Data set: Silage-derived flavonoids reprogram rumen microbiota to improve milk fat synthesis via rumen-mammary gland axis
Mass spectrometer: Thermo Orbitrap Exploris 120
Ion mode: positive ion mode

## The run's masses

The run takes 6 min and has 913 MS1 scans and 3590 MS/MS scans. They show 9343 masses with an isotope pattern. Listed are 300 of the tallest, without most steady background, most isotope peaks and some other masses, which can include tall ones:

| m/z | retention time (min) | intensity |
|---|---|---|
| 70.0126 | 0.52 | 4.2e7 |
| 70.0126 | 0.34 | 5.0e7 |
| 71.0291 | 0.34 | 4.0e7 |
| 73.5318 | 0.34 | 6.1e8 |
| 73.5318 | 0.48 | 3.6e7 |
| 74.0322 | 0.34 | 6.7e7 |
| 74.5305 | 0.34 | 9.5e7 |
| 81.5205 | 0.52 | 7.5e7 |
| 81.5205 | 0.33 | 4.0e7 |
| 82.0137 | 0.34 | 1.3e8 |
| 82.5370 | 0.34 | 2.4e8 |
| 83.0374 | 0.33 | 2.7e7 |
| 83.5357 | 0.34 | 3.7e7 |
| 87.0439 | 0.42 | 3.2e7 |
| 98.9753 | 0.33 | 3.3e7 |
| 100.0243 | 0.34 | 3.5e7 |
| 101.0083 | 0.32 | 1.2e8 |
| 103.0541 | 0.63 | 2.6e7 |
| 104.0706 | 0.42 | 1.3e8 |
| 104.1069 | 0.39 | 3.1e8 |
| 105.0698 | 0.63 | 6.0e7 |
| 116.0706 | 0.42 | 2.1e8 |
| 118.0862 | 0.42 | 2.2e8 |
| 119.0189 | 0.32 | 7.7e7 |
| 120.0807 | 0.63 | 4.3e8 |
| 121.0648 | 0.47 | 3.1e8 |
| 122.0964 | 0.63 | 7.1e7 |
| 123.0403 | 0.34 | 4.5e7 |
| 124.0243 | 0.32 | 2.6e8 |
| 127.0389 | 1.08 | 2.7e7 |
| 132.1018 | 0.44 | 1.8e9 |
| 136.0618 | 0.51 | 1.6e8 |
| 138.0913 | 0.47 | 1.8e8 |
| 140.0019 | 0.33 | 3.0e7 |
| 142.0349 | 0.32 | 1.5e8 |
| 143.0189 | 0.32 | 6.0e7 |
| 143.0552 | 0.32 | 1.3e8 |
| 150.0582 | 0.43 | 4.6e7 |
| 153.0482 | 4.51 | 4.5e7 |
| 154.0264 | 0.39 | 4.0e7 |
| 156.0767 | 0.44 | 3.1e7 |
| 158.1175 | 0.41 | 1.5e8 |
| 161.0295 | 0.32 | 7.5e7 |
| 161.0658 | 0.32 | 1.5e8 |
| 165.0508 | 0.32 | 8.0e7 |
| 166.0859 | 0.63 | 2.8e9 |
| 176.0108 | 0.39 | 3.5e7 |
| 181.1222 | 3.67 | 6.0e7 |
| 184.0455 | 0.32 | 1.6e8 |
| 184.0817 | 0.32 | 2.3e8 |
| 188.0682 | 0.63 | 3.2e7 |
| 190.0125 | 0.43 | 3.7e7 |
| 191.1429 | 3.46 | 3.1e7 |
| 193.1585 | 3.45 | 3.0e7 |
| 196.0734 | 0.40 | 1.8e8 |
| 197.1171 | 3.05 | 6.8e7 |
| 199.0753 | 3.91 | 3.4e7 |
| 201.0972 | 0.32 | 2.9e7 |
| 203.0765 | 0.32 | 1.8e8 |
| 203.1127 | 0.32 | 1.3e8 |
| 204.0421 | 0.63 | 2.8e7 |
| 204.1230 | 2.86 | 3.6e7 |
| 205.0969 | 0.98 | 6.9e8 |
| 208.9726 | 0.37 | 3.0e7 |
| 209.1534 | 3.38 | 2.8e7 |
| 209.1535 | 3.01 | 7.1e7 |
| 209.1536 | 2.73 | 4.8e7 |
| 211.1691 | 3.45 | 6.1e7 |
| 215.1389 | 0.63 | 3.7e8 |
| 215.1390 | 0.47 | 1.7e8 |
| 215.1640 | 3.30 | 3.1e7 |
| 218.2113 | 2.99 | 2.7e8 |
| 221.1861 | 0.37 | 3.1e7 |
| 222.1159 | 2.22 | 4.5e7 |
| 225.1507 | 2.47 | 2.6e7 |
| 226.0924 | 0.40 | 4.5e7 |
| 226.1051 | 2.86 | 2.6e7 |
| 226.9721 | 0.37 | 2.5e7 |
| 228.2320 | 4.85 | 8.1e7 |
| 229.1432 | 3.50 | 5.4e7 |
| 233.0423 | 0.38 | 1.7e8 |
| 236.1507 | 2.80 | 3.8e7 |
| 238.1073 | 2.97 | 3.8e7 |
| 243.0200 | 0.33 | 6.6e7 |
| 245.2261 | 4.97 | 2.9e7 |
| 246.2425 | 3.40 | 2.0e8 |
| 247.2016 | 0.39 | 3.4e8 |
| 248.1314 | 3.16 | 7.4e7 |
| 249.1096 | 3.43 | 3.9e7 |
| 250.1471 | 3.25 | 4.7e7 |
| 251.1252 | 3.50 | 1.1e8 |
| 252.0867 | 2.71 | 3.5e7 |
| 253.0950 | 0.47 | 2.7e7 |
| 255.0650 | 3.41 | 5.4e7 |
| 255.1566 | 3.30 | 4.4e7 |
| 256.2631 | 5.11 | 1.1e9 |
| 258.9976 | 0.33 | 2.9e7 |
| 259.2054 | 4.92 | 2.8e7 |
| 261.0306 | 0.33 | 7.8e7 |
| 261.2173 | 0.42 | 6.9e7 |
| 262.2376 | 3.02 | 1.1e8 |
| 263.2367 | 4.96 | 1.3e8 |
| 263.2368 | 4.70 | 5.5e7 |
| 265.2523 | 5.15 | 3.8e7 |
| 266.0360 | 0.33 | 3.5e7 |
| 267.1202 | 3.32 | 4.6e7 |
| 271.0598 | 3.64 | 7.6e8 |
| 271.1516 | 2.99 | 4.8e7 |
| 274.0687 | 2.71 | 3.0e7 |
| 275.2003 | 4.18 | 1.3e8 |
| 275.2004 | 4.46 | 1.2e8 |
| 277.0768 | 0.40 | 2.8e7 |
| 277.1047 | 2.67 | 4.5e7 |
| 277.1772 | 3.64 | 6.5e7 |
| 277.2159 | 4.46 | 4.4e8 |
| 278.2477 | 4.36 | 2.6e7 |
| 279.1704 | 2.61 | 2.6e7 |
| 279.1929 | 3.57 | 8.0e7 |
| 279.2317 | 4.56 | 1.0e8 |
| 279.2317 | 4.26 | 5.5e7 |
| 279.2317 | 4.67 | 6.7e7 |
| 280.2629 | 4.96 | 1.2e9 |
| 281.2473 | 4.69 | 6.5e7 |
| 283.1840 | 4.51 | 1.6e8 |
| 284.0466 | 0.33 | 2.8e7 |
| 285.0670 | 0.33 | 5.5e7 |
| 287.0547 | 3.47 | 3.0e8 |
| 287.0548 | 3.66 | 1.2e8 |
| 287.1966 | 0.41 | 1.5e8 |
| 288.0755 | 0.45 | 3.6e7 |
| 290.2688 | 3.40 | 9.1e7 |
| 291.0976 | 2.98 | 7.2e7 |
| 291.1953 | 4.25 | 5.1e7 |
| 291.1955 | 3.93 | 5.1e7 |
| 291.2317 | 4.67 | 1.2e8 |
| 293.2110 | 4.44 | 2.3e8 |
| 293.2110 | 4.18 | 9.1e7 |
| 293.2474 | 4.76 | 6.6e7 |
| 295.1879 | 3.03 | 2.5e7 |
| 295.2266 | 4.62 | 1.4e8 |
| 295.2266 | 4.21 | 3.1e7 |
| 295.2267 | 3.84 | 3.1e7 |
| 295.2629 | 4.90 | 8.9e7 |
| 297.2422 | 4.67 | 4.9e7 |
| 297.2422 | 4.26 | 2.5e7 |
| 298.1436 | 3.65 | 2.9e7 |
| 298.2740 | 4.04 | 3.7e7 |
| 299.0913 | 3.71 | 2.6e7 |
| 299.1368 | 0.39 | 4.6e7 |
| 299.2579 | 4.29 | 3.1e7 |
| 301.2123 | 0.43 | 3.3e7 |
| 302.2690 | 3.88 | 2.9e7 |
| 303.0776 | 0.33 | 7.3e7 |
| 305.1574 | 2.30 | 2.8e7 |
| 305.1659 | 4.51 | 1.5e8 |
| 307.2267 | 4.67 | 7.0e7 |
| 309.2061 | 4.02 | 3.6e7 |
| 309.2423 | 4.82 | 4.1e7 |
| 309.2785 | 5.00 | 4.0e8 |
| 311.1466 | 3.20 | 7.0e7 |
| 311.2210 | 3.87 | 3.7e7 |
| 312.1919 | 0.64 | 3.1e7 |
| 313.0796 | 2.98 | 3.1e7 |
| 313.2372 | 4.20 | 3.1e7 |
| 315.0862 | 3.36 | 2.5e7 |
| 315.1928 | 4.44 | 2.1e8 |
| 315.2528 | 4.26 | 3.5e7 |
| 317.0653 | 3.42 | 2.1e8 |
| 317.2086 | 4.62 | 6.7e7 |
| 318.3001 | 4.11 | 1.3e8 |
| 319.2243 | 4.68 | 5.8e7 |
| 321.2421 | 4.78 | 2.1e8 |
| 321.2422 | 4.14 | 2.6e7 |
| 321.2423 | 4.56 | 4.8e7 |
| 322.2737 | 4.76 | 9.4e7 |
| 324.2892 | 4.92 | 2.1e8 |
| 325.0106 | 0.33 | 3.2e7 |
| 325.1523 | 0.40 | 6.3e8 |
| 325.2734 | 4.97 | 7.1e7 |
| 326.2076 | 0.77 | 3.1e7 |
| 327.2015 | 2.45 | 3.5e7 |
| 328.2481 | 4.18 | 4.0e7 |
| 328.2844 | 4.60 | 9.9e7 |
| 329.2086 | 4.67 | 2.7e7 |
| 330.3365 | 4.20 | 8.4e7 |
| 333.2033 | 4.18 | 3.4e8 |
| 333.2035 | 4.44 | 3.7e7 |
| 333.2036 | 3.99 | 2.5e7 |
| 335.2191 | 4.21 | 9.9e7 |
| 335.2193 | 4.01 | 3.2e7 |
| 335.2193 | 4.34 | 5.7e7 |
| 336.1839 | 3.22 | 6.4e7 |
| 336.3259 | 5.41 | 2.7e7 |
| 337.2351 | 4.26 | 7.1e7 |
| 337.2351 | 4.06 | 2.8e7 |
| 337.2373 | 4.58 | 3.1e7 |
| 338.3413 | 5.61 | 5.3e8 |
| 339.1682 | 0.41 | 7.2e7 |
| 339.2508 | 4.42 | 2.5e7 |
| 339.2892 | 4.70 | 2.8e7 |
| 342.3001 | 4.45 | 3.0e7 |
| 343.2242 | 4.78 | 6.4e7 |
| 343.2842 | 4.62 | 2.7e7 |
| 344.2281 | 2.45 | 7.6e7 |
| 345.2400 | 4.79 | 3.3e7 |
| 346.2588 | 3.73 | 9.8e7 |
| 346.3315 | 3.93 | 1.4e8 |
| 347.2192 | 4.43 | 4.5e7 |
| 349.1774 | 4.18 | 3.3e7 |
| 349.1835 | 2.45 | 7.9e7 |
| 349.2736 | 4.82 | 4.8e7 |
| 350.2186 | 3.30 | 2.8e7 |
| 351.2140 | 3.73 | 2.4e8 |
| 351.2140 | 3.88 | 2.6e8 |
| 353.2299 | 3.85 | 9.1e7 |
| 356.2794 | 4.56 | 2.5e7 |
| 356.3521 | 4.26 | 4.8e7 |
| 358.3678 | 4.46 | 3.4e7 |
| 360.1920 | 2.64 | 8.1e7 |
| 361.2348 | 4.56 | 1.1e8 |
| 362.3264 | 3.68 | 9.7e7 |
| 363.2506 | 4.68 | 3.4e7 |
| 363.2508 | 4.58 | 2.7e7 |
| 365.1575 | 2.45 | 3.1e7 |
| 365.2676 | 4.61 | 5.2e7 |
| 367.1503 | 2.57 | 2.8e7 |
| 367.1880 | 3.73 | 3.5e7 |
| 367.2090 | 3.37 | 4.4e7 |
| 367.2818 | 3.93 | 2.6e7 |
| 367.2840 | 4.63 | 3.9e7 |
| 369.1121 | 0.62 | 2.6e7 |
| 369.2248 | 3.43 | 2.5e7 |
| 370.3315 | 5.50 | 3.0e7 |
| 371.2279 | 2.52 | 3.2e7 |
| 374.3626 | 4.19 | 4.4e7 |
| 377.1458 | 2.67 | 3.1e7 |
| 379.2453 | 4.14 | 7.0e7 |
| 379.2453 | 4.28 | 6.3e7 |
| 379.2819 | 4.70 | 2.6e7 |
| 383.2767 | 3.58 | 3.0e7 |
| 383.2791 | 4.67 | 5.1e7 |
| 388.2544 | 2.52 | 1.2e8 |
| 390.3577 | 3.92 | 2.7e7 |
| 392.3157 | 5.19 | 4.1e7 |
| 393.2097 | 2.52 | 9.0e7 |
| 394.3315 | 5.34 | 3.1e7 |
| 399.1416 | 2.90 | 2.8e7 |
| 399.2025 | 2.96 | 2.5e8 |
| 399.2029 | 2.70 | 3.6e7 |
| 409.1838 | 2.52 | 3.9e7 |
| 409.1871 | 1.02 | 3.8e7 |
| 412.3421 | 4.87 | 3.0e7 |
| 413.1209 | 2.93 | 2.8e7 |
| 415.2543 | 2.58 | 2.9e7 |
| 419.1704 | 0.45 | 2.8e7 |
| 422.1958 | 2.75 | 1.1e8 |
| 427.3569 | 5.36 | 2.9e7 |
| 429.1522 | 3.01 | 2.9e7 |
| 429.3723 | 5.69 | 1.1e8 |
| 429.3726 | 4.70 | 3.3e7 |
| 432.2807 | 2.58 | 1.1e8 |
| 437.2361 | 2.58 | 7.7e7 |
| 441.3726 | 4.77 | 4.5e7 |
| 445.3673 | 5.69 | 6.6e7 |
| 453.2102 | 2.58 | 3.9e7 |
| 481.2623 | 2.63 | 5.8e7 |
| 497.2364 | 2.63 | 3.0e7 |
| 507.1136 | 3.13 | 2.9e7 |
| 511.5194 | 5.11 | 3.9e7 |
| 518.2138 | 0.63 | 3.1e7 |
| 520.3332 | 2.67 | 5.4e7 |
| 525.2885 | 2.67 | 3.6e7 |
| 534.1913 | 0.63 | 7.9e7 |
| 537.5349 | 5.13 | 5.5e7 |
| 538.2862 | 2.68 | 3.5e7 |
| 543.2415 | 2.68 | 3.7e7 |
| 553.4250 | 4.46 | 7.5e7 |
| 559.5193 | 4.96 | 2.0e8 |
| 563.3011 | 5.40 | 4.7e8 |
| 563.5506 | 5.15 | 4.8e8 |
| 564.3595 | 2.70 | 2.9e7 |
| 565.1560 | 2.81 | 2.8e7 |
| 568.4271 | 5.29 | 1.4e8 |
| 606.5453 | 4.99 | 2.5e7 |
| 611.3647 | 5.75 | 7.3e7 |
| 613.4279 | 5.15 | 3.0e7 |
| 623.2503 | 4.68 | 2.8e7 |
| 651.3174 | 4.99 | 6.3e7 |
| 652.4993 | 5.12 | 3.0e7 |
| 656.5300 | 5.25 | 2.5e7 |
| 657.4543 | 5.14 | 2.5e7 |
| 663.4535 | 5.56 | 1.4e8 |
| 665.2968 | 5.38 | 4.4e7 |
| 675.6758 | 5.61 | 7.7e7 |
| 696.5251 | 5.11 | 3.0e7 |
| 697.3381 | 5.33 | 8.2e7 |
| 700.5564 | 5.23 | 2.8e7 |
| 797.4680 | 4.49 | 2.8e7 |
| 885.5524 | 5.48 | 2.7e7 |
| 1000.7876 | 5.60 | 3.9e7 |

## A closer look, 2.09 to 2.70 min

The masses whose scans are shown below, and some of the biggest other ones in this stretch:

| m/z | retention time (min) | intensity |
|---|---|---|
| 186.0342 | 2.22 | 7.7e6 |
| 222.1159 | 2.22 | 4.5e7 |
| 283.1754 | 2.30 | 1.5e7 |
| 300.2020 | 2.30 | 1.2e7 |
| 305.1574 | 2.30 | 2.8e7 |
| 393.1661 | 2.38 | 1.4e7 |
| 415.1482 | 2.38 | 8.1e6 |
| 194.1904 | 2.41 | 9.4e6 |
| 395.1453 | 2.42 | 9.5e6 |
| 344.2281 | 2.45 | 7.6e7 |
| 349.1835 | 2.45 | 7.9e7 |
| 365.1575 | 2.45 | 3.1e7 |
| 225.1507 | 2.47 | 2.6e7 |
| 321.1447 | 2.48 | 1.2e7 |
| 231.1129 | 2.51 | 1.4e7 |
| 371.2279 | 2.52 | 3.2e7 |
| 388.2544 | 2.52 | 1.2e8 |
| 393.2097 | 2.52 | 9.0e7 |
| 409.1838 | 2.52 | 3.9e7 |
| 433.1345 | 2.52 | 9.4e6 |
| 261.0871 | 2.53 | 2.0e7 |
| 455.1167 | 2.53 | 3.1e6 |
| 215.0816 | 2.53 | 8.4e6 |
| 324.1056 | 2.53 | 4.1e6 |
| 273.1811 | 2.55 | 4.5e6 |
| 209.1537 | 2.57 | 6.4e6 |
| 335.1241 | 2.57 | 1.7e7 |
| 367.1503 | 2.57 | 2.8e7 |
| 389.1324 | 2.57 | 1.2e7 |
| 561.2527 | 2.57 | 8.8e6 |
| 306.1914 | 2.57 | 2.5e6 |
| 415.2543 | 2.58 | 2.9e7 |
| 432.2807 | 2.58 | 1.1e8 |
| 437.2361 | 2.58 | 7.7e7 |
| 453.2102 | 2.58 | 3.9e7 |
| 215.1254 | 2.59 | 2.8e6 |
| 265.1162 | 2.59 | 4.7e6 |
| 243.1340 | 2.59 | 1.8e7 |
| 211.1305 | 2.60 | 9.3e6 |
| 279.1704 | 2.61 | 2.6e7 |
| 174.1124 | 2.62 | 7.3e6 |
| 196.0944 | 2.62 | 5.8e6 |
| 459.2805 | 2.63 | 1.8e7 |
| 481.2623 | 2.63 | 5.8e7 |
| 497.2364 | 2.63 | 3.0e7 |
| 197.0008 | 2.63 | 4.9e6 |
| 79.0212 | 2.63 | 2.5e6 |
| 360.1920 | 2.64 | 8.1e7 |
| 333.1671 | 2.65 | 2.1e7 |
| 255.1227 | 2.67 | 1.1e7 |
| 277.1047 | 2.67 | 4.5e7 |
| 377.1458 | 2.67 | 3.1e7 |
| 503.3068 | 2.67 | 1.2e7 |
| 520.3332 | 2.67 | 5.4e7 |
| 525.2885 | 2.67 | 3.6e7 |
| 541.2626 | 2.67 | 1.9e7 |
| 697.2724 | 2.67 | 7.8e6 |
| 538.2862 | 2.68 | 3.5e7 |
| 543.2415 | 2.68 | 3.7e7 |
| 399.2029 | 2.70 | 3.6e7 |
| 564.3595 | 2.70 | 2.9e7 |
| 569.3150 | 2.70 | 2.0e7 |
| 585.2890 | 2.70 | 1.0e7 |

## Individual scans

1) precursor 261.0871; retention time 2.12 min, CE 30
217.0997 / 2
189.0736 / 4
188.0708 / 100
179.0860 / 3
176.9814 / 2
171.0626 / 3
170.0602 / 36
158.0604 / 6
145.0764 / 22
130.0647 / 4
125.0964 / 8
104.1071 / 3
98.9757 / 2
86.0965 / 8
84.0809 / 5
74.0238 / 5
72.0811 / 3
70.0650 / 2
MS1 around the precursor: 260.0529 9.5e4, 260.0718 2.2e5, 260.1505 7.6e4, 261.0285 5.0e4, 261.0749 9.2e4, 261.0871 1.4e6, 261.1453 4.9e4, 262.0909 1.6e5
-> [M+H]+ of C13H12N2O4, probably O=C(O)C1Cc2c([nH]c3ccccc23)C(C(=O)O)N1. Confidence 0.70.
Possible structures for C13H12N2O4 [M+H]+ (probability):
O=C(O)C1Cc2c([nH]c3ccccc23)C(C(=O)O)N1 (0.70)
other (0.30)
Peaks:
74.0238 C2H4NO2+
145.0764 C9H9N2+
158.0604 C10H8NO+
170.0602 C11H8NO+ (C2H5NO3 lost)
188.0708 C11H10NO2+ (C2H3NO2 lost)

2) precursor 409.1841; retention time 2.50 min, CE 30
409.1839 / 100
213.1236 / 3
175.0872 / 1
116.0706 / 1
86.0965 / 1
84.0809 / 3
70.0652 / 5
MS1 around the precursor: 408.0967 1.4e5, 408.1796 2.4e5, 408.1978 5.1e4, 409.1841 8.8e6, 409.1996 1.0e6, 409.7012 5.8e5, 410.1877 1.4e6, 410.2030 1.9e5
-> By mass alone: 116.0706 C5H10NO2+, 86.0965 C5H12N+, 84.0809 C5H10N+, 70.0652 C4H8N+. Commonly read as 86.0965 (leucine or isoleucine immonium), 84.0809 (lysine or pipecolate immonium), 70.0652 (proline immonium), though other structures fit. Candidate ion formulas, none certain: C15H30N4O7P+, score 0.47. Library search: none.

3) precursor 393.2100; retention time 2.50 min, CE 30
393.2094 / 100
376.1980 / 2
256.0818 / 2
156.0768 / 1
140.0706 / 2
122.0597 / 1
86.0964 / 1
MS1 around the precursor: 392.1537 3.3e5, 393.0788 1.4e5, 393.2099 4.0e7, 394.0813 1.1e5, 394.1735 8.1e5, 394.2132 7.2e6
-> By mass alone: 156.0768 C6H10N3O2+, 140.0706 C7H10NO2+, 122.0597 C7H8NO+, 86.0964 C5H12N+. Commonly read as 86.0964 (leucine or isoleucine immonium), though other structures fit. Formula: undetermined. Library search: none.

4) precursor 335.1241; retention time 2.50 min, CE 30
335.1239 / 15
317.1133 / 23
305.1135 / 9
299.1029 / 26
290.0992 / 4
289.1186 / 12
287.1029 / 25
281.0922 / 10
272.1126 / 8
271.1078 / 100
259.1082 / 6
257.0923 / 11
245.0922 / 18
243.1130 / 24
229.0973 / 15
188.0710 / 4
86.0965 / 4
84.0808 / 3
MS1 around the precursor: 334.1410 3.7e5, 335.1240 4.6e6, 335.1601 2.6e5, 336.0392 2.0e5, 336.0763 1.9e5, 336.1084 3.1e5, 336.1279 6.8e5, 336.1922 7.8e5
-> C16H19N2O6+; most likely C16H18N2O6 as [M+H]+. No structure assigned. Confidence 0.85.
Peaks:
188.0710 C11H10NO2+
229.0973 C13H13N2O2+
243.1130 C14H15N2O2+ (C2H4O4 lost)
245.0922 C13H13N2O3+ (C3H6O3 lost)
257.0923 C14H13N2O3+ (C2H6O3 lost)
259.1082 C14H15N2O3+ (C2H4O3 lost)
271.1078 C15H15N2O3+ (CH2O2 + H2O lost)
281.0922 C16H13N2O3+ (3 H2O lost)
287.1029 C15H15N2O4+ (CH4O2 lost)
289.1186 C15H17N2O4+ (CH2O2 lost)
299.1029 C16H15N2O4+ (2 H2O lost)
305.1135 C15H17N2O5+ (CH2O lost)
317.1133 C16H17N2O5+ (H2O lost)
335.1239 C16H19N2O6+ (precursor)

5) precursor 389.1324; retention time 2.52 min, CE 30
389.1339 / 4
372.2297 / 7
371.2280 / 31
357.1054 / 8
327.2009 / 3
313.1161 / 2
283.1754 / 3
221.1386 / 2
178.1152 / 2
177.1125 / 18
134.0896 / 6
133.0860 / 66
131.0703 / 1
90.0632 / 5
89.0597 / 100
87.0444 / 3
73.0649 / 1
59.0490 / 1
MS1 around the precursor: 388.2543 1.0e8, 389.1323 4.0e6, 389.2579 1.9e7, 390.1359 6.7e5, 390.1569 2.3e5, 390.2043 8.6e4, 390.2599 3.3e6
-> C17H22N2NaO7+; most likely C17H22N2O7 as [M+Na]+. No structure assigned. This ion alone may not settle the call. Confidence 0.72. The spectrum may be mixed.
Peaks:
89.0597 C4H9O2+
133.0860 C6H13O3+
177.1125 C8H17O4+
357.1054 C16H18N2NaO6+ (CH4O lost)
389.1339 C17H22N2NaO7+ (precursor)

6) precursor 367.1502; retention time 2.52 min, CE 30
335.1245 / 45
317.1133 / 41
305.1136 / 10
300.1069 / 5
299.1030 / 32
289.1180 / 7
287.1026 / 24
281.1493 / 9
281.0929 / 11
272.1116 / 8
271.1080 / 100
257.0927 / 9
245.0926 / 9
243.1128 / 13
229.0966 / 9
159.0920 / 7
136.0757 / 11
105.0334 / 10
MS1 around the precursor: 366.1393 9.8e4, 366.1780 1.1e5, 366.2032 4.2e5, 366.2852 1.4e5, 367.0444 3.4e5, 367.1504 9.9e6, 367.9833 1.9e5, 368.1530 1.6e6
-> Comes out with scan 5, and the two masses fit one molecule, C17H22N2O7, as [M+Na]+ there and [M+H]+ here. That would make the ion C17H23N2O7+.
Peaks:
105.0334 C7H5O+
136.0757 C8H10NO+
159.0920 C10H11N2+
229.0966 C13H13N2O2+
243.1128 C14H15N2O2+
245.0926 C13H13N2O3+
257.0927 C14H13N2O3+
271.1080 C15H15N2O3+
281.0929 C16H13N2O3+
281.1493 C14H21N2O4+ (C3H2O3 lost)
287.1026 C15H15N2O4+
289.1180 C15H17N2O4+ (C2H6O3 lost)
299.1030 C16H15N2O4+
305.1136 C15H17N2O5+ (C2H6O2 lost)
317.1133 C16H17N2O5+
335.1245 C16H19N2O6+ (CH4O lost)

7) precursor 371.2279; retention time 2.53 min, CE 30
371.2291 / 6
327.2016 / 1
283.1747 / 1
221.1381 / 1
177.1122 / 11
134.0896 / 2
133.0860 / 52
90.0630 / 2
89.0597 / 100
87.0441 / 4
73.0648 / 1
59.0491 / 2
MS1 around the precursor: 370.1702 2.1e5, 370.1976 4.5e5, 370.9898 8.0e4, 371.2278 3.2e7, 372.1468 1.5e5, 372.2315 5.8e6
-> Best structure, with high confidence: Octaethylene glycol, OCCOCCOCCOCCOCCOCCOCCOCCO (C16H34O9, [M+H]+). Confidence 0.92. Class: Organooxygen compounds.
Possible structures for C16H34O9 [M+H]+ (probability):
Octaethylene glycol, OCCOCCOCCOCCOCCOCCOCCOCCO (0.92)
other (0.08)
Peaks:
89.0597 C4H9O2+ (*CCOCCO)
133.0860 C6H13O3+ (*CCOCCOCCO)
177.1122 C8H17O4+ (*CCOCCOCCOCCO)
371.2291 C16H35O9+ (precursor)

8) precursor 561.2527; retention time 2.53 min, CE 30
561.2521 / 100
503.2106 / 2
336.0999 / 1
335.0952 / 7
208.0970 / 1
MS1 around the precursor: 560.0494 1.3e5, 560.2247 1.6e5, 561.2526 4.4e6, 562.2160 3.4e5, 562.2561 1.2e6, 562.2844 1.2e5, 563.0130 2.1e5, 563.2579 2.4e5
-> C24H42NaO13+; most likely C24H42O13 as [M+Na]+. No structure assigned. This ion alone may not settle the call. Confidence 0.79.
Peaks:
335.0952 C11H20NaO10+
503.2106 C21H36NaO12+ (C3H6O lost)
561.2521 C24H42NaO13+ (precursor)

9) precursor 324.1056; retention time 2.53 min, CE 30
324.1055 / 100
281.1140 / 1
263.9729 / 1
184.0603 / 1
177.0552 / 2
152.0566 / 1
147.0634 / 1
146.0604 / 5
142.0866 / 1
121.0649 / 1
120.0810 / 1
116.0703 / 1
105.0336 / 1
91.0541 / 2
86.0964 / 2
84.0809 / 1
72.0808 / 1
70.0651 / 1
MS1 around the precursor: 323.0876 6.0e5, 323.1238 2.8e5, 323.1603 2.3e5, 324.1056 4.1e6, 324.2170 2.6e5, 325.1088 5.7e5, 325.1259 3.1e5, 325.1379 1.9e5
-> By mass alone: 142.0866 C7H12NO2+, 121.0649 C8H9O+, 120.0810 C8H10N+, 116.0703 C5H10NO2+, 91.0541 C7H7+, 86.0964 C5H12N+, 84.0809 C5H10N+, 72.0808 C4H10N+, 70.0651 C4H8N+. Commonly read as 120.0810 (phenylalanine immonium), 91.0541 (benzyl or tropylium), 86.0964 (leucine or isoleucine immonium), though other structures fit. Candidate ion formulas, none certain: C13H19NNaO7+, score 0.30. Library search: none.

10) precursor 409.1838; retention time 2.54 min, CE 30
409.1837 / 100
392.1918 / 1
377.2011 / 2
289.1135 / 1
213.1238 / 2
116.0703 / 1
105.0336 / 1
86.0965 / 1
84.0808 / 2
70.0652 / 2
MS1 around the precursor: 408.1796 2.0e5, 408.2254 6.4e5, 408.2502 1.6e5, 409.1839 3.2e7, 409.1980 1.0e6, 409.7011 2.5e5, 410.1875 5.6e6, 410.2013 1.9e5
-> Appears at about the same time as scan 7, and together they fit one molecule, C16H34O9, as [M+H]+ there and [M+K]+ here. Without that clue: By mass alone: 116.0703 C5H10NO2+, 86.0965 C5H12N+, 84.0808 C5H10N+, 70.0652 C4H8N+. Commonly read as 86.0965 (leucine or isoleucine immonium), 84.0808 (lysine or pipecolate immonium), 70.0652 (proline immonium), though other structures fit. Formula: undetermined. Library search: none.

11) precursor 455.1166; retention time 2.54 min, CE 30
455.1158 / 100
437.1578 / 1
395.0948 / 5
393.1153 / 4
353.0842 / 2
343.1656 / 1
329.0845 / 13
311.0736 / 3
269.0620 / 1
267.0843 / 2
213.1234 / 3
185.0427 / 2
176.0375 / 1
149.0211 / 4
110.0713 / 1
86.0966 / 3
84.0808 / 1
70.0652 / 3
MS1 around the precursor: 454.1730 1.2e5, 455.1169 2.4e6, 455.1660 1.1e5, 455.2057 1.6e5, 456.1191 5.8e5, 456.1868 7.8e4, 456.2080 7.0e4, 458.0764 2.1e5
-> Neutral losses: C2H4O2 to 395.0948. By mass alone: 110.0713 C5H8N3+, 86.0966 C5H12N+, 84.0808 C5H10N+, 70.0652 C4H8N+. Commonly read as 86.0966 (leucine or isoleucine immonium), 70.0652 (proline immonium), though other structures fit. Formula: undetermined. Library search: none.

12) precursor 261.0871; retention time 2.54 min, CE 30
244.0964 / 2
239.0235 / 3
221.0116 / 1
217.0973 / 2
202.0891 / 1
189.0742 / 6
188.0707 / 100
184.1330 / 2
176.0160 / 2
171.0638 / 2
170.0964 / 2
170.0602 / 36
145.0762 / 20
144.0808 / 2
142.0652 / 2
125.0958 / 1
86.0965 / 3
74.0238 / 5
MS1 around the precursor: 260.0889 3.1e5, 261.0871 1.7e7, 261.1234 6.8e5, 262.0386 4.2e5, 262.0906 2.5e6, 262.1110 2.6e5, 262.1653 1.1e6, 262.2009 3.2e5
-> [M+H]+ of C13H12N2O4, probably O=C(O)C1Cc2c([nH]c3ccccc23)C(C(=O)O)N1. Confidence 0.72.
Possible structures for C13H12N2O4 [M+H]+ (probability):
O=C(O)C1Cc2c([nH]c3ccccc23)C(C(=O)O)N1 (0.72)
other (0.28)
Peaks:
74.0238 C2H4NO2+
145.0762 C9H9N2+
170.0602 C11H8NO+ (C2H5NO3 lost)
188.0707 C11H10NO2+ (C2H3NO2 lost)

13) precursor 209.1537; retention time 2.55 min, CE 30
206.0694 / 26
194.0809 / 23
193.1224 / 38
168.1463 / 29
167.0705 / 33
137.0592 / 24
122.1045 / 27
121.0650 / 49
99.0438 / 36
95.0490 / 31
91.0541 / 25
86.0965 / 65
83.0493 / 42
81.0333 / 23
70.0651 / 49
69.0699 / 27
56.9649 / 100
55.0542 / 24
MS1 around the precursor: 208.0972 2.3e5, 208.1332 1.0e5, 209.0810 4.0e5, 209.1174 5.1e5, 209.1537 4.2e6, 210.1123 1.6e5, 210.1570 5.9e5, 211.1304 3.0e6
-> By mass alone: 121.0650 C8H9O+, 99.0438 C5H7O2+, 95.0490 C6H7O+, 91.0541 C7H7+, 86.0965 C5H12N+, 83.0493 C5H7O+, 81.0333 C5H5O+, 69.0699 C5H9+, 55.0542 C4H7+. Commonly read as 91.0541 (benzyl or tropylium), 86.0965 (leucine or isoleucine immonium), though other structures fit. Formula: undetermined. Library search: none.

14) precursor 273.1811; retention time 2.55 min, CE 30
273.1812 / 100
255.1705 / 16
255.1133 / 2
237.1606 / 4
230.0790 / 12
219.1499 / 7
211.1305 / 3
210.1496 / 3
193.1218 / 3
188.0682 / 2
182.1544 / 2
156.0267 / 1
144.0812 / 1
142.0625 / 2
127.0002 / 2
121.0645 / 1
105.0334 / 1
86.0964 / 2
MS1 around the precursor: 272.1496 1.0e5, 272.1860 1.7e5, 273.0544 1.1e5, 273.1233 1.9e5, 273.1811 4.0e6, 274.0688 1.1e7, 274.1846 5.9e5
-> Ion formula probably C13H25N2O4+. This spectrum alone may not be enough to confirm it. Confidence 0.66.
Peaks:
86.0964 C5H12N+
105.0334 C7H5O+
121.0645 C8H9O+
144.0812 C10H10N+
182.1544 C11H20NO+ (C2H5NO3 lost)
193.1218 C12H17O2+
210.1496 C12H20NO2+ (CH5NO2 lost)
219.1499 C13H19N2O+ (3 H2O lost)
237.1606 C13H21N2O2+ (2 H2O lost)
255.1705 C13H23N2O3+ (H2O lost)
273.1812 C13H25N2O4+ (precursor)

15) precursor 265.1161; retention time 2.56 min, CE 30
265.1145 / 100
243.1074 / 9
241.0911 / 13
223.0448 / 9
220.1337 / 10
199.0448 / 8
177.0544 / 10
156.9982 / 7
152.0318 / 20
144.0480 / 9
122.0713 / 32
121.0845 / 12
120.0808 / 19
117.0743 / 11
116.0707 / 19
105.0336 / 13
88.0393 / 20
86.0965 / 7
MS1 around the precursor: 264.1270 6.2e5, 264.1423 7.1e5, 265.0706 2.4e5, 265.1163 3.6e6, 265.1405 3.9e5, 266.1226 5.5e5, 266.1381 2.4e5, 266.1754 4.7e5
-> Ion formula C11H18N2NaO4+; adduct and structure open. This ion alone may not settle the call.

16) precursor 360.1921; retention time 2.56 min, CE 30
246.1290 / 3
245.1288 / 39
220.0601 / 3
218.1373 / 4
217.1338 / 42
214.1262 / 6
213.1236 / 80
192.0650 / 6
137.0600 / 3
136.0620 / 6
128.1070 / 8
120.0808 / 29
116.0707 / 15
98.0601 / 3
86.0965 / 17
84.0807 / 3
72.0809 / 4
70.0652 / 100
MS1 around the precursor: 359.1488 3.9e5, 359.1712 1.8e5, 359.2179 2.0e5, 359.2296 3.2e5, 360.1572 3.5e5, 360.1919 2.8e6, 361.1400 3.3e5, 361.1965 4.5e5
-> Likely Phe-Pro-Pro, NC(Cc1ccccc1)C(=O)N1CCCC1C(=O)N1CCCC1C(=O)O or a close isomer (C19H25N3O4, [M+H]+). Confidence 0.73. Class: Polypeptides.
Peaks:
70.0652 C4H8N+
86.0965 C5H12N+
116.0707 C5H10NO2+
120.0808 C8H10N+
128.1070 C7H14NO+
192.0650 C10H10NO3+
213.1236 C10H17N2O3+
217.1338 C13H17N2O+
245.1288 C14H17N2O2+

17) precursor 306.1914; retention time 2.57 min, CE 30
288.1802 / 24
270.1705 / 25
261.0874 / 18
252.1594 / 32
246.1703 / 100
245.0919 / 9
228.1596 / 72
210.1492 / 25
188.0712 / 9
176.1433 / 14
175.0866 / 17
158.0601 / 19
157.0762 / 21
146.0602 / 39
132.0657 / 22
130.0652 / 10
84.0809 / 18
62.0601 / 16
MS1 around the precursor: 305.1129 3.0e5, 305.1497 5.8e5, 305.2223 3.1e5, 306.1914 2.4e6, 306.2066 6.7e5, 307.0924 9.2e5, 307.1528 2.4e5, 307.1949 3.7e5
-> Neutral losses: H2O to 288.1802, 2 H2O to 270.1705, 3 H2O to 252.1594, C2H4O2 to 246.1703. Candidate ion formulas, none certain: C14H28NO6+, score 0.89. The first would be C14H27NO6 as [M+H]+. If C14H28NO6+: fragments: 288.1802 C14H26NO5+, 270.1705 C14H24NO4+, 252.1594 C14H22NO3+, 246.1703 C12H24NO4+, 228.1596 C12H22NO3+, 210.1492 C12H20NO2+, 176.1433 C12H18N+, 158.0601 C10H8NO+, 146.0602 C9H8NO+, 132.0657 C5H10NO3+, 130.0652 C9H8N+, 84.0809 C5H10N+, 62.0601 C2H8NO+. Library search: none.

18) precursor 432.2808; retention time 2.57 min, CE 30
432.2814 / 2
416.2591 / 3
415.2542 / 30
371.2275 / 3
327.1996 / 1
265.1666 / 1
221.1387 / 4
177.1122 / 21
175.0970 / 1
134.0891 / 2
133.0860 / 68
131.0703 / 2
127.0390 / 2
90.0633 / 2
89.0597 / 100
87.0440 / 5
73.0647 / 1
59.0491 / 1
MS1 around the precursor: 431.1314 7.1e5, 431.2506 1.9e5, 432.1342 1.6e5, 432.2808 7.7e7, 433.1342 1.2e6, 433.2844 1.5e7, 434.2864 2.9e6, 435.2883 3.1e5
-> [M+NH4]+ of C18H38O10, probably Nonaethylene glycol, OCCOCCOCCOCCOCCOCCOCCOCCOCCO. Confidence 0.88. Class: Organooxygen compounds.
Possible structures for C18H38O10 [M+NH4]+ (probability):
Nonaethylene glycol, OCCOCCOCCOCCOCCOCCOCCOCCOCCO (0.88)
other (0.12)
Peaks:
87.0440 C4H7O2+
89.0597 C4H9O2+ (*CCOCCO)
133.0860 C6H13O3+ (*CCOCCOCCO)
177.1122 C8H17O4+ (*CCOCCOCCOCCO)
221.1387 C10H21O5+ (*CCOCCOCCOCCOCCO)
415.2542 C18H39O10+ (NH3 lost)
432.2814 C18H42NO10+ (precursor)

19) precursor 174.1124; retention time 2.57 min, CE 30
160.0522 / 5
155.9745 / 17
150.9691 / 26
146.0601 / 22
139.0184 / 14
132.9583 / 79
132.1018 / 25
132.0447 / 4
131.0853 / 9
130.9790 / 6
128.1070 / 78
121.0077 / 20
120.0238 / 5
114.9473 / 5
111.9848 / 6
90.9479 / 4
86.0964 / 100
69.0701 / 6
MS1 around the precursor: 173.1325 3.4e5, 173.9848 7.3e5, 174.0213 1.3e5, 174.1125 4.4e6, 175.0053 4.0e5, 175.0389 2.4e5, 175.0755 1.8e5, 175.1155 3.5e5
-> C8H16NO3+; most likely C8H15NO3 as [M+H]+. No structure assigned. Confidence 0.70. Class: Carboxylic acids and derivatives.
Possible structures for C8H15NO3 [M+H]+ (probability):
N-Acetyl-allo-isoleucine, CCC(C)C(NC(C)=O)C(=O)O (0.26)
N-acetyl-l-leucine, CC(=O)NC(CC(C)C)C(=O)O (0.13)
other (0.61)
Peaks:
69.0701 C5H9+
86.0964 C5H12N+ (C3H4O3 lost)
128.1070 C7H14NO+ (CH2O2 lost)
132.1018 C6H14NO2+ (C2H2O lost)

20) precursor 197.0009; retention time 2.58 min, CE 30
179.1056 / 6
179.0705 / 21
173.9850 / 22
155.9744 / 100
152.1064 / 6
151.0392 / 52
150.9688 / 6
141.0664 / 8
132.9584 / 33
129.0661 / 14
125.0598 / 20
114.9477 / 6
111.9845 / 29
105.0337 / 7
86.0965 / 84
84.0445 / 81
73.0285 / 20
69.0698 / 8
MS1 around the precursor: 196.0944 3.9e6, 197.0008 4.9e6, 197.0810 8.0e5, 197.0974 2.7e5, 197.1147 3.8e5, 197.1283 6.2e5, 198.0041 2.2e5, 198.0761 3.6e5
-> Formula: undetermined. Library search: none.

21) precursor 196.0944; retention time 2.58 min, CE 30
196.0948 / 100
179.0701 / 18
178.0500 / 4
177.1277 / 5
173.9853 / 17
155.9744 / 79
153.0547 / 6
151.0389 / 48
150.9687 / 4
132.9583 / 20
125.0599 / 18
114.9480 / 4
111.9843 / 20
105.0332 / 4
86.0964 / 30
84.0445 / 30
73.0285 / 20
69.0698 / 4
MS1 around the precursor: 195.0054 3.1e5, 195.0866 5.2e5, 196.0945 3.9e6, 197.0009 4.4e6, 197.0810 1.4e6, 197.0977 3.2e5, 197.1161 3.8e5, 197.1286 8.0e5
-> Elutes with scan 19, and the two masses fit one molecule, C8H15NO3, as [M+H]+ there and [M+Na]+ here. So this ion is probably C8H15NNaO3+.

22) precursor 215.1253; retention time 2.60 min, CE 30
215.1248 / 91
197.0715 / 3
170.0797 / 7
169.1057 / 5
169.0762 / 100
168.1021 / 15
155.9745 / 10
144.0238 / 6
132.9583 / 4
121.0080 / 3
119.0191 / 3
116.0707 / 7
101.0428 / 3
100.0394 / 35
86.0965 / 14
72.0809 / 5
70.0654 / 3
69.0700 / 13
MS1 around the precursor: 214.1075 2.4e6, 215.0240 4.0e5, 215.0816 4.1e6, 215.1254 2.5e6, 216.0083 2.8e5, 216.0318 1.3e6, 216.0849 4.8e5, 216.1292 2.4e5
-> By mass alone: 168.1021 C9H14NO2+, 86.0965 C5H12N+. Formula: undetermined. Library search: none. The spectrum may be mixed.

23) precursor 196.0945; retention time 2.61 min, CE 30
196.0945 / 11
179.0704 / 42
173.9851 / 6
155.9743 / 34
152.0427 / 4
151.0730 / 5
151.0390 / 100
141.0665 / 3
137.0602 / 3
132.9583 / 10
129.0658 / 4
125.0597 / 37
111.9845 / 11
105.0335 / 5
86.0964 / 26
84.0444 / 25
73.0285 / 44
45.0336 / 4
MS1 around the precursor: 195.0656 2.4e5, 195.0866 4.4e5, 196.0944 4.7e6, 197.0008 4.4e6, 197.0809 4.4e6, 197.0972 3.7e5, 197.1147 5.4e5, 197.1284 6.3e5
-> Appears at about the same time as scan 19, and the two masses fit one molecule, C8H15NO3, as [M+H]+ there and [M+Na]+ here. The ion is then C8H15NNaO3+.

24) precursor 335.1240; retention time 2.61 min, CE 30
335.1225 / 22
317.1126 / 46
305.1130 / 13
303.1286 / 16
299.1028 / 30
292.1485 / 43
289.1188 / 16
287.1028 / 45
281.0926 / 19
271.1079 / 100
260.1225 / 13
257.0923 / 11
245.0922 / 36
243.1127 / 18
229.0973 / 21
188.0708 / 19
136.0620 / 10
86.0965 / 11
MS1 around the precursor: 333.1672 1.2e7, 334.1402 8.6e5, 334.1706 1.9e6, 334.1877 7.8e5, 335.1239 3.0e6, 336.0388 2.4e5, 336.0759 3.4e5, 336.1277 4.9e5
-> Ion formula probably C16H19N2O6+. Confidence 0.56.
Peaks:
86.0965 C5H12N+
188.0708 C11H10NO2+
229.0973 C13H13N2O2+
243.1127 C14H15N2O2+ (C2H4O4 lost)
245.0922 C13H13N2O3+ (C3H6O3 lost)
257.0923 C14H13N2O3+ (C2H6O3 lost)
271.1079 C15H15N2O3+ (CH2O2 + H2O lost)
281.0926 C16H13N2O3+ (3 H2O lost)
287.1028 C15H15N2O4+ (CH4O2 lost)
289.1188 C15H17N2O4+ (CH2O2 lost)
299.1028 C16H15N2O4+ (2 H2O lost)
305.1130 C15H17N2O5+ (CH2O lost)
317.1126 C16H17N2O5+ (H2O lost)
335.1225 C16H19N2O6+ (precursor)

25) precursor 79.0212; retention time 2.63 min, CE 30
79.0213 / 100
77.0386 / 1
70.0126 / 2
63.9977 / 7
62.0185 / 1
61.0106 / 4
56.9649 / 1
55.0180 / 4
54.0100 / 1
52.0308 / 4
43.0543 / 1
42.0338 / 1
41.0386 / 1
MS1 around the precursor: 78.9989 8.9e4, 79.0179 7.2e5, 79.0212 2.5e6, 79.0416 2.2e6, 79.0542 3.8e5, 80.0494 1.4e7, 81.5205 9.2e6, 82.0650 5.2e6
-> Ion formula C2H7OS+; adduct and structure open. A better scan would help confirm this. The spectrum may be mixed.

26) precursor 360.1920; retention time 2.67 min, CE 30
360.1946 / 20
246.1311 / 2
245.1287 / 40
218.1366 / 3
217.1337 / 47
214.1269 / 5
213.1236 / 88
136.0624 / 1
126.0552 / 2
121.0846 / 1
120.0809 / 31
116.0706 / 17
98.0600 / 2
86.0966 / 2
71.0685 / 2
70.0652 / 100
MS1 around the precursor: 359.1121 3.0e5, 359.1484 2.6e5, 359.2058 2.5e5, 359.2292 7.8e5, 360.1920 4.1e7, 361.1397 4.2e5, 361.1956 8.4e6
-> Likely Phe-Pro-Pro, NC(Cc1ccccc1)C(=O)N1CCCC1C(=O)N1CCCC1C(=O)O or a close isomer (C19H25N3O4, [M+H]+). Confidence 0.75. Class: Polypeptides.
Peaks:
70.0652 C4H8N+
116.0706 C5H10NO2+
120.0809 C8H10N+
213.1236 C10H17N2O3+
217.1337 C13H17N2O+
245.1287 C14H17N2O2+
360.1946 C19H26N3O4+ (precursor)

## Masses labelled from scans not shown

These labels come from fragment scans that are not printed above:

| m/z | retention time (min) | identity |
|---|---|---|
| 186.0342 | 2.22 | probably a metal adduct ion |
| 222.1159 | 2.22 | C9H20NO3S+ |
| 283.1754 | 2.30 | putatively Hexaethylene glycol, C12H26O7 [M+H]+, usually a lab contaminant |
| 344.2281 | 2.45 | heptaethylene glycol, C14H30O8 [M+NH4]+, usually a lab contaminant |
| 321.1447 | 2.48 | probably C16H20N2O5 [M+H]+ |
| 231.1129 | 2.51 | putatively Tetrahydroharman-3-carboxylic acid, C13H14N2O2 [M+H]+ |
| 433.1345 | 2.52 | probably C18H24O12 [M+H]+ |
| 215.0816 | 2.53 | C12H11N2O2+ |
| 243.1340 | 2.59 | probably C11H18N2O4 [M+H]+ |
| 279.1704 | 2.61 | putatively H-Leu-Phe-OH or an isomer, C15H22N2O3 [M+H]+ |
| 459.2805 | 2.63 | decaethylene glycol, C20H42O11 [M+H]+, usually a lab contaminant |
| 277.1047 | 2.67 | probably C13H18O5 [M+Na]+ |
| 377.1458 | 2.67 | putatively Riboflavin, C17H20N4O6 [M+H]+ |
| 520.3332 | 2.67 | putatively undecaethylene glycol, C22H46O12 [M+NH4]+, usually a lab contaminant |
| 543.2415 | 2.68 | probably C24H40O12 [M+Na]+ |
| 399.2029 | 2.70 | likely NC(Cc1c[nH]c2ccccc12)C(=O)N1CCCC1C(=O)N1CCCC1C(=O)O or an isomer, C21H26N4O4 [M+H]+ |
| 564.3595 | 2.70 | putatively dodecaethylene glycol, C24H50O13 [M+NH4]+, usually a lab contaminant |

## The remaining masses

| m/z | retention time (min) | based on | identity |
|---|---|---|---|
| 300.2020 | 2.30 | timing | probably [M+NH4]+ of the molecule that gives 283.1754 (putatively Hexaethylene glycol), usually a lab contaminant |
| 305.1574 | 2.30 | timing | probably [M+Na]+ of the molecule that gives 283.1754 (putatively Hexaethylene glycol), usually a lab contaminant |
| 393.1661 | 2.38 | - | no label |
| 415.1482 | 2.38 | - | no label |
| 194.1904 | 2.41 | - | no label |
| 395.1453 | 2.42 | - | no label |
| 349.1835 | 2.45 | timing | probably [M+Na]+ of the molecule that gives 344.2281 (heptaethylene glycol), usually a lab contaminant |
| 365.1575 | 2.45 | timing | probably [M+K]+ of the molecule that gives 344.2281 (heptaethylene glycol), usually a lab contaminant |
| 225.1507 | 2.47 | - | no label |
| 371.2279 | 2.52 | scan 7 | Octaethylene glycol, C16H34O9 [M+H]+, usually a lab contaminant |
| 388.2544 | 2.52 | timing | probably [M+NH4]+ of the molecule that gives 371.2279 (Octaethylene glycol), usually a lab contaminant |
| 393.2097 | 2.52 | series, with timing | probably [M+Na]+ of the molecule that gives 371.2279 (Octaethylene glycol), usually a lab contaminant |
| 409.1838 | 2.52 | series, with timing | probably [M+K]+ of the molecule that gives 371.2279 (Octaethylene glycol), usually a lab contaminant |
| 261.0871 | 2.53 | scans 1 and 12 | likely O=C(O)C1Cc2c([nH]c3ccccc23)C(C(=O)O)N1, C13H12N2O4 [M+H]+ |
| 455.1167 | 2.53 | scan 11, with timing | probably [M+Na]+ of the molecule that gives 433.1345 (C18H24O12) |
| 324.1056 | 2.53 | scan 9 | no label |
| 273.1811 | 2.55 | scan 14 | tentatively C13H25N2O4+ |
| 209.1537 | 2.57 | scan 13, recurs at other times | no label (perhaps background, or a peak's tail) |
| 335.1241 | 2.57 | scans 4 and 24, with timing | C16H19N2O6+, probably an in-source fragment of the molecule that gives 367.1503 (C17H22N2O7) |
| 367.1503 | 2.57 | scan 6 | probably C17H22N2O7 [M+H]+ |
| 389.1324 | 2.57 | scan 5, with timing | probably [M+Na]+ of the molecule that gives 367.1503 (C17H22N2O7) |
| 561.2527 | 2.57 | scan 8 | probably C24H42O13 [M+Na]+ |
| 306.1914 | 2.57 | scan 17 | no label |
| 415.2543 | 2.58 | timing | probably [M+H]+ of the molecule that gives 432.2807 (likely Nonaethylene glycol), usually a lab contaminant |
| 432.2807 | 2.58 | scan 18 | likely Nonaethylene glycol, C18H38O10 [M+NH4]+, usually a lab contaminant |
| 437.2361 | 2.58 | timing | probably [M+Na]+ of the molecule that gives 432.2807 (likely Nonaethylene glycol), usually a lab contaminant |
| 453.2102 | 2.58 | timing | probably [M+K]+ of the molecule that gives 432.2807 (likely Nonaethylene glycol), usually a lab contaminant |
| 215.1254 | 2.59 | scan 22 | no label |
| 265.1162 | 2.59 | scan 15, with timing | probably [M+Na]+ of the molecule that gives 243.1340 (C11H18N2O4) |
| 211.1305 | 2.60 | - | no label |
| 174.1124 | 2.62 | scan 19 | probably C8H15NO3 [M+H]+ |
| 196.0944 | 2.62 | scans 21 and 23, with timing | probably [M+Na]+ of the molecule that gives 174.1124 (C8H15NO3) |
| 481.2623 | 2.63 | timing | probably [M+Na]+ of the molecule that gives 459.2805 (decaethylene glycol), usually a lab contaminant |
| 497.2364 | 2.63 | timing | probably [M+K]+ of the molecule that gives 459.2805 (decaethylene glycol), usually a lab contaminant |
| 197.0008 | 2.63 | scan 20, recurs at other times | no label (perhaps background, or a peak's tail) |
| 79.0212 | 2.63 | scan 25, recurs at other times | probably C2H7OS+ (the spectrum may be mixed) (perhaps background, or a peak's tail) |
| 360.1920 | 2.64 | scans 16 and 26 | likely Phe-Pro-Pro or an isomer, C19H25N3O4 [M+H]+ |
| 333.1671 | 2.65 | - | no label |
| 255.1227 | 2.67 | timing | probably [M+H]+ of the molecule that gives 277.1047 (C13H18O5) |
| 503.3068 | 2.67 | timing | probably [M+H]+ of the molecule that gives 520.3332 (putatively undecaethylene glycol), usually a lab contaminant |
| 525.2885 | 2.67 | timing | probably [M+Na]+ of the molecule that gives 520.3332 (putatively undecaethylene glycol), usually a lab contaminant |
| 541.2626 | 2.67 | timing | probably [M+K]+ of the molecule that gives 520.3332 (putatively undecaethylene glycol), usually a lab contaminant |
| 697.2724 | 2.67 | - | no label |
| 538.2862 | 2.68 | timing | probably [M+NH4]+ of the molecule that gives 543.2415 (C24H40O12) |
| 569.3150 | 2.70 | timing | probably [M+Na]+ of the molecule that gives 564.3595 (putatively dodecaethylene glycol), usually a lab contaminant |
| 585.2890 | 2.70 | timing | probably [M+K]+ of the molecule that gives 564.3595 (putatively dodecaethylene glycol), usually a lab contaminant |

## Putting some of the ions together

- At 2.30 min, 3 masses probably come from one molecule, putatively Hexaethylene glycol (C12H26O7), usually a lab contaminant: 283.1754 [M+H]+, 305.1574 [M+Na]+ and 300.2020 [M+NH4]+.
- At 2.45 min, 3 masses probably come from one molecule, heptaethylene glycol (C14H30O8), usually a lab contaminant: 344.2281 [M+NH4]+, 349.1835 [M+Na]+ and 365.1575 [M+K]+.
- At 2.52 min, 4 masses probably come from one molecule, Octaethylene glycol (C16H34O9), usually a lab contaminant: 371.2279 [M+H]+, 393.2097 [M+Na]+, 388.2544 [M+NH4]+ and 409.1838 [M+K]+.
- At 2.52 min, 2 masses probably come from one molecule, C18H24O12: 433.1345 [M+H]+ and 455.1167 [M+Na]+.
- At 2.57 min, 3 masses probably come from one molecule, C17H22N2O7: 367.1503 [M+H]+, 389.1324 [M+Na]+ and 335.1241 fragment.
- At 2.58 min, 4 masses probably come from one molecule, likely Nonaethylene glycol (C18H38O10), usually a lab contaminant: 432.2807 [M+NH4]+, 415.2543 [M+H]+, 437.2361 [M+Na]+ and 453.2102 [M+K]+.
- At 2.59 min, 2 masses probably come from one molecule, C11H18N2O4: 243.1340 [M+H]+ and 265.1162 [M+Na]+.
- At 2.62 min, 2 masses probably come from one molecule, C8H15NO3: 174.1124 [M+H]+ and 196.0944 [M+Na]+.
- At 2.63 min, 3 masses probably come from one molecule, decaethylene glycol (C20H42O11), usually a lab contaminant: 459.2805 [M+H]+, 481.2623 [M+Na]+ and 497.2364 [M+K]+.
- At 2.67 min, 4 masses probably come from one molecule, putatively undecaethylene glycol (C22H46O12), usually a lab contaminant: 520.3332 [M+NH4]+, 503.3068 [M+H]+, 525.2885 [M+Na]+ and 541.2626 [M+K]+.
- At 2.67 min, 2 masses probably come from one molecule, C13H18O5: 277.1047 [M+Na]+ and 255.1227 [M+H]+.
- At 2.68 min, 2 masses probably come from one molecule, C24H40O12: 543.2415 [M+Na]+ and 538.2862 [M+NH4]+.
- At 2.70 min, 3 masses probably come from one molecule, putatively dodecaethylene glycol (C24H50O13), usually a lab contaminant: 564.3595 [M+NH4]+, 569.3150 [M+Na]+ and 585.2890 [M+K]+.